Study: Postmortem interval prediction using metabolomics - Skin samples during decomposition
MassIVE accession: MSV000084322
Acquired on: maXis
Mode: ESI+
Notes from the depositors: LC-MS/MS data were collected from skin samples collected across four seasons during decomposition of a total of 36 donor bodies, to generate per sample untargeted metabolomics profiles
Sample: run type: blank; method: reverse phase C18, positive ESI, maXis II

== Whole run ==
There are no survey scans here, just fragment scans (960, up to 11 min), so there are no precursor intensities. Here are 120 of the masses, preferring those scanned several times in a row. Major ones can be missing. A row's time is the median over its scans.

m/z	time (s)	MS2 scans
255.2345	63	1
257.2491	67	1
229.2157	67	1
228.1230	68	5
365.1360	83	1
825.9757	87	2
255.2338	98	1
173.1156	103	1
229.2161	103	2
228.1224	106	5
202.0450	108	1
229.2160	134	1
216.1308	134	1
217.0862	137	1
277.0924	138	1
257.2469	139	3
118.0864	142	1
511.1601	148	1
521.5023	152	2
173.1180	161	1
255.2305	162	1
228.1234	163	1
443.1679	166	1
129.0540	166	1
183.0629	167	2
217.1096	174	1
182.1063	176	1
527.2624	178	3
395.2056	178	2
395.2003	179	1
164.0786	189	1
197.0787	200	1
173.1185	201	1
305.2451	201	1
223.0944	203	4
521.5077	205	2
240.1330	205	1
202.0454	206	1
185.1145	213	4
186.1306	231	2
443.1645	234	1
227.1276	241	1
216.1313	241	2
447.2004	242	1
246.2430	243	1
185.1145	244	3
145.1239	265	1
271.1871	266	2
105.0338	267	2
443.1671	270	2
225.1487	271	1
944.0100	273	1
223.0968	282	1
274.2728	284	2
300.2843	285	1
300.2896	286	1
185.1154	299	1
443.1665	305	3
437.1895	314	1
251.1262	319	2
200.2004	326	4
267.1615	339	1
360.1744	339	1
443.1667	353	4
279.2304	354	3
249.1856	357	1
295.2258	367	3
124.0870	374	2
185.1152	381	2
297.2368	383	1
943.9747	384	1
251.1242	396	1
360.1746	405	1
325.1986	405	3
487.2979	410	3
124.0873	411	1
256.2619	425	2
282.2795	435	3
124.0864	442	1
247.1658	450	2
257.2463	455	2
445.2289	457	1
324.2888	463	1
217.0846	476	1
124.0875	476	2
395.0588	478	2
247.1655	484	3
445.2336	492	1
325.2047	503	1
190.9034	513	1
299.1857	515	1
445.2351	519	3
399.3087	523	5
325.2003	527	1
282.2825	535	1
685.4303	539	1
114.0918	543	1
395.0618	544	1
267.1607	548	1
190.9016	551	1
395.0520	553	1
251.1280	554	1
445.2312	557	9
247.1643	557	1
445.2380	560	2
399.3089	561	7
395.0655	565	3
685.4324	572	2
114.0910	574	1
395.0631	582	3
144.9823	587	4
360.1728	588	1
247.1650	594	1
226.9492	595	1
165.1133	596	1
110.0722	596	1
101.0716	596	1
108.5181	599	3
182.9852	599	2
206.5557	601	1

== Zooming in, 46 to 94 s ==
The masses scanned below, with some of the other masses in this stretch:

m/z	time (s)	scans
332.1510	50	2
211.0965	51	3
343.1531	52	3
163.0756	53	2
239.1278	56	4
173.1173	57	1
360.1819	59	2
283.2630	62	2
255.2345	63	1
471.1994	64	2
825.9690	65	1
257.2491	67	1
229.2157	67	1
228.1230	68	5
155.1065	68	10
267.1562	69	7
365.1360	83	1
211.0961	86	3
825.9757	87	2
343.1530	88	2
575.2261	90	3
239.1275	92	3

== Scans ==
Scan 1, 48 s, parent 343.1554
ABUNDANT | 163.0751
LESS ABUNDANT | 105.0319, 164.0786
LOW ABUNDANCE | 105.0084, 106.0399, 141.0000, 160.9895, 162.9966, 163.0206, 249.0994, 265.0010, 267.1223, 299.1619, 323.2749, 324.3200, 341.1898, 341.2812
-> [M+H]+ of C20H22O5, probably Di(propylene glycol) dibenzoate, CC(COCC(C)OC(=O)c1ccccc1)OC(=O)c1ccccc1. This scan alone may not settle the call.
Assigned peaks:
- 299.1619: C19H23O3+ (loss of CO2)
- 163.0751: C10H11O2+ (piece *CC(C)OC(=O)c1ccccc1)
- 105.0319: C7H5O+ benzoyl
Chance of each structure for C20H22O5 [M+H]+:
- 0.73 Di(propylene glycol) dibenzoate, CC(COCC(C)OC(=O)c1ccccc1)OC(=O)c1ccccc1
- 0.06 3-(3-benzoyloxypropoxy)propyl benzoate, O=C(OCCCOCCCOC(=O)c1ccccc1)c1ccccc1
- 0.05 2-(2-benzoyloxypropoxy)propyl benzoate, CC(COC(=O)c1ccccc1)OCC(C)OC(=O)c1ccccc1
- 0.16 other

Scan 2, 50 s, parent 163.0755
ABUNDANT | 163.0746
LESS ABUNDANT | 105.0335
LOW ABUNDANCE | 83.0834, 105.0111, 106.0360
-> Ion C10H11O2+, likely [M+H]+ of C10H10O2; structure open.
Assigned peaks:
- 163.0746: C10H11O2+ (precursor)
- 105.0335: C7H5O+ (loss of C3H6O)
Chance of each structure for C10H10O2 [M+H]+:
- 0.25 Benzoylacetone, CC(=O)CC(=O)c1ccccc1
- 0.10 1-(7-methoxycyclohepta-1,3,4,6-tetraen-1-yl)ethanone, COC1=CC=C=CC=C1C(C)=O
- 0.10 Allyl benzoate, C=CCOC(=O)c1ccccc1
- 0.55 other

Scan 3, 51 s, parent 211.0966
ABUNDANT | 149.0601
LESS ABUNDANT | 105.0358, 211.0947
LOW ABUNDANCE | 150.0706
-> [M+H]+ of C11H14O4, probably 2-(2-Hydroxyethoxy)ethyl benzoate, O=C(OCCOCCO)c1ccccc1. Class: Benzene and substituted derivatives. This scan alone may not settle the call.
Assigned peaks:
- 211.0947: C11H15O4+ (precursor)
- 149.0601: C9H9O2+ (piece *CCOC(=O)c1ccccc1)
Chance of each structure for C11H14O4 [M+H]+:
- 0.77 2-(2-Hydroxyethoxy)ethyl benzoate, O=C(OCCOCCO)c1ccccc1
- 0.23 other

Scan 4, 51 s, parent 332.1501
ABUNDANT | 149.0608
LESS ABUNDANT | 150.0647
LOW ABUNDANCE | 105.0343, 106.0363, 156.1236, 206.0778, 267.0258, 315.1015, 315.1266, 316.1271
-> Ion C18H22NO5+, likely [M+NH4]+ of C18H18O5; structure open. This scan alone may not settle the call.
Assigned peaks:
- 149.0608: C9H9O2+
- 105.0343: C7H5O+
Chance of each structure for C18H18O5 [M+NH4]+:
- 0.32 Diethylene glycol dibenzoate, O=C(OCCOCCOC(=O)c1ccccc1)c1ccccc1
- 0.68 other

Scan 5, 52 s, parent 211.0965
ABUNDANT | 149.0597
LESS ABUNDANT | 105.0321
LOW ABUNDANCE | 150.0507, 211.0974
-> [M+H]+ of C11H14O4, probably 2-(2-Hydroxyethoxy)ethyl benzoate, O=C(OCCOCCO)c1ccccc1. Class: Benzene and substituted derivatives. This scan alone may not settle the call.
Assigned peaks:
- 211.0974: C11H15O4+ (precursor)
- 149.0597: C9H9O2+ (piece *CCOC(=O)c1ccccc1)
- 105.0321: C7H5O+ benzoyl
Chance of each structure for C11H14O4 [M+H]+:
- 0.77 2-(2-Hydroxyethoxy)ethyl benzoate, O=C(OCCOCCO)c1ccccc1
- 0.23 other

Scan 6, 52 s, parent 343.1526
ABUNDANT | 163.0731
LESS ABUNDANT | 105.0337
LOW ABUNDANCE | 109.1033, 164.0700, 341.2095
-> The ion is C20H23O5+. This scan alone may not settle the call. Some main peaks are unassigned, so the spectrum may be mixed.

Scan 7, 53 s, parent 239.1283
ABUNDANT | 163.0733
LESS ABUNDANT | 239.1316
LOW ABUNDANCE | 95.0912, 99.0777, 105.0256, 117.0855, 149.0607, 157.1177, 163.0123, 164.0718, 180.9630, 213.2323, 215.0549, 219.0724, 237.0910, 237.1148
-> The ion is C13H19O4+. This scan alone may not settle the call. Some main peaks are unassigned, so the spectrum may be mixed.

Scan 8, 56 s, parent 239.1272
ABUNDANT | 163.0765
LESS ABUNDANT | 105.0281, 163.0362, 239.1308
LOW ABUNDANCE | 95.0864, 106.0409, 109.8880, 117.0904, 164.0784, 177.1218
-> Ion C13H19O4+, likely [M+H]+ of C13H18O4; structure open. This scan alone may not settle the call.
Assigned peaks:
- 163.0765: C10H11O2+ (loss of C3H8O2)
- 117.0904: C6H13O2+
- 95.0864: C7H11+
Chance of each structure for C13H18O4 [M+H]+:
- 0.17 1-(2-hydroxypropoxy)propan-2-yl benzoate, CC(O)COCC(C)OC(=O)c1ccccc1
- 0.08 1-(1-hydroxypropan-2-yloxy)propan-2-yl benzoate, CC(CO)OCC(C)OC(=O)c1ccccc1
- 0.08 2-(2-hydroxypropoxy)propyl benzoate, CC(O)COC(C)COC(=O)c1ccccc1
- 0.05 3-(3-hydroxypropoxy)propyl benzoate, O=C(OCCCOCCCO)c1ccccc1
- 0.04 2-(1-hydroxypropan-2-yloxy)propyl benzoate, CC(CO)OC(C)COC(=O)c1ccccc1
- 0.58 other

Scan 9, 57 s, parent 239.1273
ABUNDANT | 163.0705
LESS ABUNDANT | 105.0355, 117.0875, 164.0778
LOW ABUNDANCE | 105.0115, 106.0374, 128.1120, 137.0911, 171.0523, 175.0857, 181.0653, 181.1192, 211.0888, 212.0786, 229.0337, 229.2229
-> The ion is C13H19O4+. This scan alone may not settle the call. Some main peaks are unassigned, so the spectrum may be mixed.

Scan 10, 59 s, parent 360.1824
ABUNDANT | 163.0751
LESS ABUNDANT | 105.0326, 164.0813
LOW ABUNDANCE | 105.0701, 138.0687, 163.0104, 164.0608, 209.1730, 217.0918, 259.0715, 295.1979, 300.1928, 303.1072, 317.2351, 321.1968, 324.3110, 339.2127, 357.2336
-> [M+NH4]+ of C20H22O5; a weak lead is Di(propylene glycol) dibenzoate, CC(COCC(C)OC(=O)c1ccccc1)OC(=O)c1ccccc1 or something close to it. This scan alone may not settle the call.
Assigned peaks:
- 163.0751: C10H11O2+
- 105.0701: C8H9+
- 105.0326: C7H5O+
Chance of each structure for C20H22O5 [M+NH4]+:
- 0.26 Di(propylene glycol) dibenzoate, CC(COCC(C)OC(=O)c1ccccc1)OC(=O)c1ccccc1
- 0.09 2-(2-benzoyloxypropoxy)propyl benzoate, CC(COC(=O)c1ccccc1)OCC(C)OC(=O)c1ccccc1
- 0.08 2-(1-benzoyloxypropan-2-yloxy)propyl benzoate, CC(COC(=O)c1ccccc1)OC(C)COC(=O)c1ccccc1
- 0.06 3-(3-benzoyloxypropoxy)propyl benzoate, O=C(OCCCOCCCOC(=O)c1ccccc1)c1ccccc1
- 0.51 other

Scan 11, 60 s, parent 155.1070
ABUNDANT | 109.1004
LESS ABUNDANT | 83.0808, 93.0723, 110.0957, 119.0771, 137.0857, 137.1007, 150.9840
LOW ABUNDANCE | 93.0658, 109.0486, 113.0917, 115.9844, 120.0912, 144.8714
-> Tentative composition C9H15O2+. Some main peaks are unassigned, so the spectrum may be mixed.

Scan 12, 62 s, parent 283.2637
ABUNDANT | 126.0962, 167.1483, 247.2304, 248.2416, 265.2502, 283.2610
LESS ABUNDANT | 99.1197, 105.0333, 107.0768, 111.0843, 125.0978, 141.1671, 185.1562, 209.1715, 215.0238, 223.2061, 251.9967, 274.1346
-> Tentative composition C18H35O2+. Some main peaks are unassigned, so the spectrum may be mixed.

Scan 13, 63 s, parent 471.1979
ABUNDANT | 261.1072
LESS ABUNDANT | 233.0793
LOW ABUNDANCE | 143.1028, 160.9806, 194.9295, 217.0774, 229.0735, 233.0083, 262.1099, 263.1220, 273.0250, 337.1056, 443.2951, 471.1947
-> Ion C24H32NaO8+, likely [M+Na]+ of C24H32O8; structure open.
Assigned peaks:
- 471.1947: C24H32NaO8+ (precursor)
- 337.1056: C18H18NaO5+
- 261.1072: C13H18NaO4+

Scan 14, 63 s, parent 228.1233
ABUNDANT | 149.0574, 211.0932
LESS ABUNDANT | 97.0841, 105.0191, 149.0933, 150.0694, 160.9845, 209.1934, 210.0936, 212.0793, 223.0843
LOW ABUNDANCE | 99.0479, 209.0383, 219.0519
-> The ion is C11H18NO4+. This scan alone may not settle the call. Some main peaks are unassigned, so the spectrum may be mixed.

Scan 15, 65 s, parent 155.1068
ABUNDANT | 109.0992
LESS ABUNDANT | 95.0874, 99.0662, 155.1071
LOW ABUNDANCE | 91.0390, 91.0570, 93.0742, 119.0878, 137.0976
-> Tentative composition C9H15O2+. This scan alone may not settle the call.

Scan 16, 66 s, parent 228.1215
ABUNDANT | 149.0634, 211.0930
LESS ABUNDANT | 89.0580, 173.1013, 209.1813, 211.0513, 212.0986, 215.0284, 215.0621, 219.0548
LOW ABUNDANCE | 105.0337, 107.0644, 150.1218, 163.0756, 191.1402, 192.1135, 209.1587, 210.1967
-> The ion is C11H18NO4+. This scan alone may not settle the call. Some main peaks are unassigned, so the spectrum may be mixed.

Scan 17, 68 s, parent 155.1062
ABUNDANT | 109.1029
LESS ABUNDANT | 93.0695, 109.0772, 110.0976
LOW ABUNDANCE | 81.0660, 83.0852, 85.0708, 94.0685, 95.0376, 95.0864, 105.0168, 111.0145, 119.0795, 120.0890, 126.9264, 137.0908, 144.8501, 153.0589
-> Ion C9H15O2+, likely [M+H]+ of C9H14O2; structure open.
Assigned peaks:
- 109.1029: C8H13+ (loss of CH2O2)
- 95.0864: C7H11+ (loss of C2H4O2)
- 93.0695: C7H9+ (loss of C2H6O2)
- 83.0852: C6H11+ (loss of C3H4O2)

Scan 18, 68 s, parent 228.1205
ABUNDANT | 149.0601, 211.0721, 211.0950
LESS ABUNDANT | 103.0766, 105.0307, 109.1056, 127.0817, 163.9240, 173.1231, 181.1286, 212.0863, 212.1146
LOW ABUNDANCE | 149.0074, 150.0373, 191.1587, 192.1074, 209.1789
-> The ion is C11H18NO4+. This scan alone may not settle the call. Some main peaks are unassigned, so the spectrum may be mixed.

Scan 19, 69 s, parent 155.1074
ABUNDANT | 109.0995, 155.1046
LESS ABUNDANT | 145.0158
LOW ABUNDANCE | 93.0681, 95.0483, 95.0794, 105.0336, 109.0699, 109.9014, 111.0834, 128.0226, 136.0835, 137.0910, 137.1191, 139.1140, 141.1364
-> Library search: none. Ranked ion formulas (unconfirmed): C9H15O2+, score 0.17.

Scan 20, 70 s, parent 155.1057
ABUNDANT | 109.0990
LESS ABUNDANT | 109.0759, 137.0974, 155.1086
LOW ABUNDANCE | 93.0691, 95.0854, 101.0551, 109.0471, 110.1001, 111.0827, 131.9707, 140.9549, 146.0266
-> The ion is C9H15O2+. This scan alone may not settle the call.

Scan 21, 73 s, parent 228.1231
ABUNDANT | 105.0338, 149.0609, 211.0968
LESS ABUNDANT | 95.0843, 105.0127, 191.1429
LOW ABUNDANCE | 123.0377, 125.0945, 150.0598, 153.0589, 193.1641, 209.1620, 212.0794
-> [M+NH4]+ of C11H14O4, probably 2-(2-Hydroxyethoxy)ethyl benzoate, O=C(OCCOCCO)c1ccccc1. Class: Benzene and substituted derivatives.
Assigned peaks:
- 211.0968: C11H15O4+ (loss of NH3)
- 149.0609: C9H9O2+ (piece *CCOC(=O)c1ccccc1)
- 125.0945: C8H13O+
- 105.0338: C7H5O+ benzoyl
- 95.0843: C7H11+
Chance of each structure for C11H14O4 [M+NH4]+:
- 0.71 2-(2-Hydroxyethoxy)ethyl benzoate, O=C(OCCOCCO)c1ccccc1
- 0.29 other

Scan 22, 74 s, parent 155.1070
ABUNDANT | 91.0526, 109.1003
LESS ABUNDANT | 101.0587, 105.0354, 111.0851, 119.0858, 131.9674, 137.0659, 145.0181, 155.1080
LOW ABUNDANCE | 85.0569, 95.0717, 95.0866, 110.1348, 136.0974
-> Tentative composition C9H15O2+.
Assigned peaks:
- 155.1080: C9H15O2+ (precursor)
- 119.0858: C9H11+ (loss of 2 H2O)
- 109.1003: C8H13+ (loss of CH2O2)
- 101.0587: C5H9O2+ (loss of C4H6)
- 95.0866: C7H11+ (loss of C2H4O2)
- 91.0526: C7H7+
Chance of each structure for C9H14O2 [M+H]+:
- 0.04 7-oxabicyclo[4.3.1]decan-8-one, O=C1CC2CCCCC(C2)O1
- 0.04 4,5-dimethyl-2-oxabicyclo[2.2.2]octan-3-one, CC1CC2CCC1(C)C(=O)O2
- 0.03 (2-Hydroxymethyl-cyclohexyl)-acetic acid lactone, O=C1CC2CCCCC2CO1
- 0.89 other

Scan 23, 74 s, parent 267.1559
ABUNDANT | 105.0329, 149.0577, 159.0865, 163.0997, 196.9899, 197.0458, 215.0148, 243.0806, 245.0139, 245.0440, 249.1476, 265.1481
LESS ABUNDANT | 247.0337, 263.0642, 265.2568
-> Tentative composition C15H23O4+. The call may need more than this one scan.

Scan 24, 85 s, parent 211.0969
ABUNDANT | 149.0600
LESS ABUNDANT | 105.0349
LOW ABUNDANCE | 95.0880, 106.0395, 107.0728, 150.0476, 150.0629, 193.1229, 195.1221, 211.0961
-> [M+H]+ of C11H14O4, probably 2-(2-Hydroxyethoxy)ethyl benzoate, O=C(OCCOCCO)c1ccccc1. Class: Benzene and substituted derivatives. This scan alone may not settle the call.
Assigned peaks:
- 211.0961: C11H15O4+ (precursor)
- 149.0600: C9H9O2+ (piece *CCOC(=O)c1ccccc1)
- 105.0349: C7H5O+ benzoyl
Chance of each structure for C11H14O4 [M+H]+:
- 0.76 2-(2-Hydroxyethoxy)ethyl benzoate, O=C(OCCOCCO)c1ccccc1
- 0.24 other

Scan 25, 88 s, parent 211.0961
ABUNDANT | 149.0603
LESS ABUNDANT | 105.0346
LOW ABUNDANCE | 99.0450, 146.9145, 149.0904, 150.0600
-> [M+H]+ of C11H14O4, probably 2-(2-Hydroxyethoxy)ethyl benzoate, O=C(OCCOCCO)c1ccccc1. Class: Benzene and substituted derivatives.
Assigned peaks:
- 149.0603: C9H9O2+ (piece *CCOC(=O)c1ccccc1)
- 105.0346: C7H5O+ benzoyl
- 99.0450: C5H7O2+
Chance of each structure for C11H14O4 [M+H]+:
- 0.75 2-(2-Hydroxyethoxy)ethyl benzoate, O=C(OCCOCCO)c1ccccc1
- 0.25 other

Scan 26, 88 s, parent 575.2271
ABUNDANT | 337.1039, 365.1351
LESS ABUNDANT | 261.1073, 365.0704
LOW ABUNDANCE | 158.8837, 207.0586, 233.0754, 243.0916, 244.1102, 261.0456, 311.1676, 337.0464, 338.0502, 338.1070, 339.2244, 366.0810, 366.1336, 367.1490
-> Ion C31H36NaO9+, likely [M+Na]+ of C31H36O9; structure open.
Assigned peaks:
- 367.1490: C20H24NaO5+
- 261.1073: C13H18NaO4+

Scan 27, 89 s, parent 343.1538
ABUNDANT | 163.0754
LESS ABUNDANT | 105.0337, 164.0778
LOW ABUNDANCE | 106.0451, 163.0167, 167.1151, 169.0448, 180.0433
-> [M+H]+ of C20H22O5; probably Di(propylene glycol) dibenzoate, CC(COCC(C)OC(=O)c1ccccc1)OC(=O)c1ccccc1 or a near isomer. Class: Benzene and substituted derivatives. This scan alone may not settle the call.
Assigned peaks:
- 163.0754: C10H11O2+
- 105.0337: C7H5O+
Chance of each structure for C20H22O5 [M+H]+:
- 0.39 Di(propylene glycol) dibenzoate, CC(COCC(C)OC(=O)c1ccccc1)OC(=O)c1ccccc1
- 0.09 2-(2-benzoyloxypropoxy)propyl benzoate, CC(COC(=O)c1ccccc1)OCC(C)OC(=O)c1ccccc1
- 0.08 3-(3-benzoyloxypropoxy)propyl benzoate, O=C(OCCCOCCCOC(=O)c1ccccc1)c1ccccc1
- 0.07 2-(1-benzoyloxypropan-2-yloxy)propyl benzoate, CC(COC(=O)c1ccccc1)OC(C)COC(=O)c1ccccc1
- 0.37 other

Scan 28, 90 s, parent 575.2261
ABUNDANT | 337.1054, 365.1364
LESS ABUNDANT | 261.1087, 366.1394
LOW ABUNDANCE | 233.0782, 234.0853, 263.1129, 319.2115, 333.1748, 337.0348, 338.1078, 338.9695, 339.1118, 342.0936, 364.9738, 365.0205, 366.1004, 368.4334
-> Ion C31H36NaO9+, likely [M+Na]+ of C31H36O9; structure open. This scan alone may not settle the call.
Assigned peaks:
- 261.1087: C13H18NaO4+

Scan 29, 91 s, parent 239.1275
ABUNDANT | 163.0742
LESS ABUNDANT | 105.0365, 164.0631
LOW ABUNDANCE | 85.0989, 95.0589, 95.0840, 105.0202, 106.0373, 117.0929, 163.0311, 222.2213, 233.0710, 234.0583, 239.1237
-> Ion C13H19O4+, likely [M+H]+ of C13H18O4; structure open. Class: Benzene and substituted derivatives. This scan alone may not settle the call.
Assigned peaks:
- 163.0742: C10H11O2+ (loss of C3H8O2)
- 95.0840: C7H11+

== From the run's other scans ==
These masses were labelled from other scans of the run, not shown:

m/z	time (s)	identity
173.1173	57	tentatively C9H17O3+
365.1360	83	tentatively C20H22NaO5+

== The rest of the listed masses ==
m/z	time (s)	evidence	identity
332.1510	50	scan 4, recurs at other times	probably C18H18O5 [M+NH4]+ (perhaps background, or a peak's tail)
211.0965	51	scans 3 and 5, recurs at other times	likely 2-(2-Hydroxyethoxy)ethyl benzoate, C11H14O4 [M+H]+, usually a lab contaminant (perhaps background, or a peak's tail)
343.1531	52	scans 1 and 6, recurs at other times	likely Di(propylene glycol) dibenzoate, C20H22O5 [M+H]+, usually a lab contaminant (perhaps background, or a peak's tail)
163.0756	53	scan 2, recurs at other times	probably C10H10O2 [M+H]+ (perhaps background, or a peak's tail)
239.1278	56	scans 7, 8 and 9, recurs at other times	probably C13H18O4 [M+H]+ (perhaps background, or a peak's tail)
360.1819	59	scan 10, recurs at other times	tentatively Di(propylene glycol) dibenzoate or an isomer, C20H22O5 [M+NH4]+, usually a lab contaminant (perhaps background, or a peak's tail)
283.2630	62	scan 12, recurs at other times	tentatively C18H35O2+ (the spectrum may be mixed) (perhaps background, or a peak's tail)
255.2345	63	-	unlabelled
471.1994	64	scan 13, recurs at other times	probably C24H32O8 [M+Na]+ (perhaps background, or a peak's tail)
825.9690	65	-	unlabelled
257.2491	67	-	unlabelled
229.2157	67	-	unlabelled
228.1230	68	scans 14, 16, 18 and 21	likely 2-(2-Hydroxyethoxy)ethyl benzoate, C11H14O4 [M+NH4]+, usually a lab contaminant
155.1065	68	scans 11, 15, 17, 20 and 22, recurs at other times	probably C9H14O2 [M+H]+ (perhaps background, or a peak's tail)
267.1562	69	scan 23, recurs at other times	tentatively C15H23O4+ (perhaps background, or a peak's tail)
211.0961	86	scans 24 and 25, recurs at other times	likely 2-(2-Hydroxyethoxy)ethyl benzoate, C11H14O4 [M+H]+, usually a lab contaminant (perhaps background, or a peak's tail)
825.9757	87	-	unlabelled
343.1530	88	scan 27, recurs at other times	likely Di(propylene glycol) dibenzoate or an isomer, C20H22O5 [M+H]+, usually a lab contaminant (perhaps background, or a peak's tail)
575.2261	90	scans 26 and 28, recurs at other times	probably C31H36O9 [M+Na]+ (perhaps background, or a peak's tail)
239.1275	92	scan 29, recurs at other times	probably C13H18O4 [M+H]+ (perhaps background, or a peak's tail)